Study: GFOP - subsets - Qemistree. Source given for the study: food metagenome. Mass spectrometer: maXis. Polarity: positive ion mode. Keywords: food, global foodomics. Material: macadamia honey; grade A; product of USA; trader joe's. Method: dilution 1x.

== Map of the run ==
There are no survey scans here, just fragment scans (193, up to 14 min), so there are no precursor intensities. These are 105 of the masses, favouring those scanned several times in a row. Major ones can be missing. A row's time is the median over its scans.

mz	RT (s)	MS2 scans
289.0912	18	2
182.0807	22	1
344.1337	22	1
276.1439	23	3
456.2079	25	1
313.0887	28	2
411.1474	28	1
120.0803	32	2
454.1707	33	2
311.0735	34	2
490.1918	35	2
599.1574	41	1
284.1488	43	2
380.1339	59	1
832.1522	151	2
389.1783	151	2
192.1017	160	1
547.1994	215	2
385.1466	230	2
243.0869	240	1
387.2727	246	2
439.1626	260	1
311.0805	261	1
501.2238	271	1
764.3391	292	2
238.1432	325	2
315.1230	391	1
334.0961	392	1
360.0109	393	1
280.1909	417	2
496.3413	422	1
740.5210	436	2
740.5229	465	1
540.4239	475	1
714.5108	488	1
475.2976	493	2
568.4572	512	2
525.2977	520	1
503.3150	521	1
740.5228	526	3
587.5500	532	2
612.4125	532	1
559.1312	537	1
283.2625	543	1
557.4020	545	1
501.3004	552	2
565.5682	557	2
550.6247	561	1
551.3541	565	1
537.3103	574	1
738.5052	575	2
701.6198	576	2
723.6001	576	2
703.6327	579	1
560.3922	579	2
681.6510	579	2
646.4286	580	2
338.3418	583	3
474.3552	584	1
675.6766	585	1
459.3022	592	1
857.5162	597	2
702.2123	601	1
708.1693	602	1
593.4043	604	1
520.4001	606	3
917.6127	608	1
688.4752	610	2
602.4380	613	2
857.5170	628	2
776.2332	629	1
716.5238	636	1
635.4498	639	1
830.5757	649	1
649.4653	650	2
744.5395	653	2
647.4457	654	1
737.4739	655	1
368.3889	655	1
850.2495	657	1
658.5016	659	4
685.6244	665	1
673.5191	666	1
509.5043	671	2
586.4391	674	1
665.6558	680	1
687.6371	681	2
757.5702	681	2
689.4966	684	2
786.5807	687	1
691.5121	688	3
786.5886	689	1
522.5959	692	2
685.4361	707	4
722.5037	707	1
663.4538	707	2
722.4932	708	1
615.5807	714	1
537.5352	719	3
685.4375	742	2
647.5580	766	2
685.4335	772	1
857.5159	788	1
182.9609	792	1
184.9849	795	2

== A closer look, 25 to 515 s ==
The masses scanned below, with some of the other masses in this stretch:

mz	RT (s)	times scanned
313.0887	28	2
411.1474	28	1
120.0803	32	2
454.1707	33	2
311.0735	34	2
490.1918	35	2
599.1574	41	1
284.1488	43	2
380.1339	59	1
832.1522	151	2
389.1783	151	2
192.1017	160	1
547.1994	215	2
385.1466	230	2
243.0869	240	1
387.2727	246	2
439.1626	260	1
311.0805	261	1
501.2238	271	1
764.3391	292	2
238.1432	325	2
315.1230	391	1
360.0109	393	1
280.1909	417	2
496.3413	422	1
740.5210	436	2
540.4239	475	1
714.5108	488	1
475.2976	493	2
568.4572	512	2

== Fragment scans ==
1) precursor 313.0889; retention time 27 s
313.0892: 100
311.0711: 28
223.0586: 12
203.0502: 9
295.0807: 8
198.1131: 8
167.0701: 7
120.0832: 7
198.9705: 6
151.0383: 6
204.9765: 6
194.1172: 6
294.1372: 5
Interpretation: Tentative composition C12H18NaO8+. Another ion of the same compound would help confirm this.

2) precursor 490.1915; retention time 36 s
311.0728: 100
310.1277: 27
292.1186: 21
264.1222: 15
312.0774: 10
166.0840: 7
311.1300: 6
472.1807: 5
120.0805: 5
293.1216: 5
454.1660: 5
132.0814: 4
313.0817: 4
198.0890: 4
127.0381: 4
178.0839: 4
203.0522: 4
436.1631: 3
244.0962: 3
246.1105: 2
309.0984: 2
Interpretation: C21H32NO12+; most likely C21H31NO12 as [M+H]+. No structure assigned. Much of the strong signal is not assigned to this ion.

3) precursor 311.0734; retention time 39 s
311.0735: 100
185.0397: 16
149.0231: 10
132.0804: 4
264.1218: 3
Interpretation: C12H16NaO8+; most likely C12H16O8 as [M+Na]+. No structure assigned.

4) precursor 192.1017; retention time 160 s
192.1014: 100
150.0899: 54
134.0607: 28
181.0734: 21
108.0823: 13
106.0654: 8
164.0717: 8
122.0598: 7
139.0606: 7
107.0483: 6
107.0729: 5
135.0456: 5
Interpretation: Tentative composition C11H14NO2+. The call may need more than this one scan.

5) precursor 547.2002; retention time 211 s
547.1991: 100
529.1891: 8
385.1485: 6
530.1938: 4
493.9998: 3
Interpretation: C22H36NaO14+; most likely C22H36O14 as [M+Na]+. No structure assigned.
Fragment ions:
  529.1891 C22H34NaO13+ loss of H2O
  547.1991 C22H36NaO14+ precursor

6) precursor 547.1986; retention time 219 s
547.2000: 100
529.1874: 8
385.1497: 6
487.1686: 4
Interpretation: Tentative composition C22H36NaO14+. This scan alone may not settle the call.
Fragment ions:
  385.1497 C18H25O9+
  529.1874 C22H34NaO13+ loss of H2O
  547.2000 C22H36NaO14+ precursor

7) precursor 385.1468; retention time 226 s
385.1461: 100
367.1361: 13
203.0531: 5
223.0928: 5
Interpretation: C16H26NaO9+; most likely C16H26O9 as [M+Na]+. No structure assigned.
Fragment ions:
  203.0531 C6H12NaO6+
  223.0928 C10H16NaO4+
  367.1361 C16H24NaO8+ loss of H2O
  385.1461 C16H26NaO9+ precursor
Chance of each structure for C16H26O9 [M+Na]+:
  CC(O)(COC1OC(CO)C(O)C(O)C1O)C1=C(C(=O)O)CCCC1: 40%
  CC1CC2OC(=O)C(CO)C2C1COC1OC(CO)C(O)C(O)C1O: 12%
  other: 48%

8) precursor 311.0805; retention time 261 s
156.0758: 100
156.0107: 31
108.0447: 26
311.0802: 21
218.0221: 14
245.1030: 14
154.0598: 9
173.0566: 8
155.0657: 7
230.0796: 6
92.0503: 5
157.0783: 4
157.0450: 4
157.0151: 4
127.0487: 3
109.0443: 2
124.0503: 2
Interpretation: [M+H]+ of C12H14N4O4S, probably Sulfadimethoxine, COc1cc(NS(=O)(=O)c2ccc(N)cc2)nc(OC)n1. Likely class: Benzene and substituted derivatives.
Fragment ions:
  92.0503 C6H6N+
  108.0447 C6H6NO+
  154.0598 C6H8N3O2+
  156.0107 C6H6NO2S+
  156.0758 C6H10N3O2+
  218.0221 C6H8N3O4S+ loss of C6H7N
  245.1030 C12H13N4O2+ loss of H2O2S
  311.0802 C12H15N4O4S+ precursor
Chance of each structure for C12H14N4O4S [M+H]+:
  Sulfadimethoxine, COc1cc(NS(=O)(=O)c2ccc(N)cc2)nc(OC)n1: 79%
  sulphamoprine, COc1cc(OC)nc(NS(=O)(=O)c2ccc(N)cc2)n1: 9%
  Sulfadoxine, COc1ncnc(NS(=O)(=O)c2ccc(N)cc2)c1OC: 5%
  other: 7%

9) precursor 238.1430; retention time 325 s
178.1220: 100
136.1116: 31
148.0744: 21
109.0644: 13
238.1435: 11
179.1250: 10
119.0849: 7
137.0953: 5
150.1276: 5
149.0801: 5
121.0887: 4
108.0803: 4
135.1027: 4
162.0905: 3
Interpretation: C13H20NO3+; most likely C13H19NO3 as [M+H]+. No structure assigned.
Fragment ions:
  109.0644 C7H9O+
  119.0849 C9H11+
  136.1116 C9H14N+
  137.0953 C9H13O+
  148.0744 C9H10NO+ loss of C4H10O2
  150.1276 C10H16N+ loss of C3H4O3
  178.1220 C11H16NO+ loss of C2H4O2
  238.1435 C13H20NO3+ precursor

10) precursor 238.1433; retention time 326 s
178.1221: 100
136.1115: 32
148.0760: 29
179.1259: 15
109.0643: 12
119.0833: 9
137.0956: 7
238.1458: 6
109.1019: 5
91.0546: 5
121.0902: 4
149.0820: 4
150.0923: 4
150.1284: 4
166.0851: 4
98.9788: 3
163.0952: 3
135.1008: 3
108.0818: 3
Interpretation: C13H20NO3+; most likely C13H19NO3 as [M+H]+. No structure assigned.
Fragment ions:
  91.0546 C7H7+
  109.0643 C7H9O+
  109.1019 C8H13+
  136.1115 C9H14N+
  137.0956 C9H13O+
  148.0760 C9H10NO+ loss of C4H10O2
  178.1221 C11H16NO+ loss of C2H4O2
  238.1458 C13H20NO3+ precursor

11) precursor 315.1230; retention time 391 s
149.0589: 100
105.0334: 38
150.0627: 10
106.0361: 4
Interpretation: Likely Diethylene glycol dibenzoate, O=C(OCCOCCOC(=O)c1ccccc1)c1ccccc1 or a close isomer (C18H18O5, [M+H]+).
Fragment ions:
  105.0334 C7H5O+
  149.0589 C9H9O2+
Chance of each structure for C18H18O5 [M+H]+:
  Diethylene glycol dibenzoate, O=C(OCCOCCOC(=O)c1ccccc1)c1ccccc1: 42%
  other: 58%

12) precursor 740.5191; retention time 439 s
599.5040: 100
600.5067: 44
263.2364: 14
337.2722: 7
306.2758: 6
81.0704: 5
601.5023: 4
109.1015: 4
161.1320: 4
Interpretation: phosphatidylethanolamine; PE 36:4; C41H74NO8P; [M+H]+.
Fragment ions:
  81.0704 C6H9+
  109.1015 C8H13+
  161.1320 C12H17+
  263.2364 C18H31O+
  337.2722 C21H37O3+
  599.5040 C39H67O4+

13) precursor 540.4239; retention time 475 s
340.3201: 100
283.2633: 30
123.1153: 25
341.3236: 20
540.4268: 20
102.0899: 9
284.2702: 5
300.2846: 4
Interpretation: C31H58NO6+; most likely C31H57NO6 as [M+H]+. No structure assigned.
Fragment ions:
  283.2633 C18H35O2+
  340.3201 C21H42NO2+
  540.4268 C31H58NO6+ precursor
Chance of each structure for C31H57NO6 [M+H]+:
  CCCCCCCCCCCCCCCC(=O)OCCN1C(C)(C)CC(OC(=O)CCC(=O)O)CC1(C)C (in silico): 23%
  other: 77%

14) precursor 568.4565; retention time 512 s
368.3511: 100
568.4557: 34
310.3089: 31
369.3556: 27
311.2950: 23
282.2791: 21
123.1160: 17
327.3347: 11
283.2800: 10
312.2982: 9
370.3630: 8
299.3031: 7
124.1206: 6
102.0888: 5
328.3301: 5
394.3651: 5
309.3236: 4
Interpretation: C33H62NO6+; most likely C33H61NO6 as [M+H]+. No structure assigned.
Fragment ions:
  123.1160 C9H15+
  282.2791 C18H36NO+
  310.3089 C20H40NO+
  311.2950 C20H39O2+
  368.3511 C23H46NO2+
  394.3651 C25H48NO2+
  568.4557 C33H62NO6+ precursor
Chance of each structure for C33H61NO6 [M+H]+:
  CCCCCCCCCCCCCCCCCC(=O)OCCN1C(C)(C)CC(OC(=O)CCC(=O)O)CC1(C)C (in silico): 21%
  other: 79%

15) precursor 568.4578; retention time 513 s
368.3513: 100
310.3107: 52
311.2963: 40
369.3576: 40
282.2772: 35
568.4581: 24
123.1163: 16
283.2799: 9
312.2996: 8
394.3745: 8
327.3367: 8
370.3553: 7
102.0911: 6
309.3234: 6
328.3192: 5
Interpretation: C33H62NO6+; most likely C33H61NO6 as [M+H]+. No structure assigned.
Fragment ions:
  102.0911 C5H12NO+
  123.1163 C9H15+
  282.2772 C18H36NO+
  310.3107 C20H40NO+
  328.3192 C20H42NO2+
  368.3513 C23H46NO2+
  568.4581 C33H62NO6+ precursor
Chance of each structure for C33H61NO6 [M+H]+:
  CCCCCCCCCCCCCCCCCC(=O)OCCN1C(C)(C)CC(OC(=O)CCC(=O)O)CC1(C)C (in silico): 21%
  other: 79%

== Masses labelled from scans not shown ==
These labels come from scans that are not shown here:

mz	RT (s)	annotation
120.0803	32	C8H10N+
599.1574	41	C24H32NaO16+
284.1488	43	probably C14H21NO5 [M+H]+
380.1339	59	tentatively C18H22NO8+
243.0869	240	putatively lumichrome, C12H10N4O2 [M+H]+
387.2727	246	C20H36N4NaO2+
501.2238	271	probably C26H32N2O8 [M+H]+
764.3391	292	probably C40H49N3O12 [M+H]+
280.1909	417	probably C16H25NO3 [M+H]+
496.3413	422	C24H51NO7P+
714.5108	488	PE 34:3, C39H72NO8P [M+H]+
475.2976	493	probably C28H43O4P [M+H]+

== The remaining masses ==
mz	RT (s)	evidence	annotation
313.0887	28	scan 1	tentatively C12H18NaO8+
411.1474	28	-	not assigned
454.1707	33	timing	probably [M+H-2H2O]+ of the molecule that gives 490.1918 (C21H31NO12)
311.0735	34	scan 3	probably C12H16O8 [M+Na]+
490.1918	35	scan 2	probably C21H31NO12 [M+H]+ (the spectrum may be mixed)
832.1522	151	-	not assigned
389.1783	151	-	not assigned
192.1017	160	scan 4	tentatively C11H14NO2+
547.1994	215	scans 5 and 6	probably C22H36O14 [M+Na]+
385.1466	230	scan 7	probably C16H26O9 [M+Na]+
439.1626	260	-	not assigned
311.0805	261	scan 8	likely Sulfadimethoxine, C12H14N4O4S [M+H]+, often an added standard
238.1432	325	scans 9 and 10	probably C13H19NO3 [M+H]+
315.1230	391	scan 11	likely Diethylene glycol dibenzoate or an isomer, C18H18O5 [M+H]+, usually a lab contaminant
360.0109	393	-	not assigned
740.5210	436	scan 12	PE 36:4, C41H74NO8P [M+H]+
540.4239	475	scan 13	probably C31H57NO6 [M+H]+
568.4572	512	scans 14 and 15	probably C33H61NO6 [M+H]+

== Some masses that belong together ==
- At 35 s, 2 masses probably come from one molecule, C21H31NO12: 490.1918 [M+H]+ and 454.1707 [M+H-2H2O]+.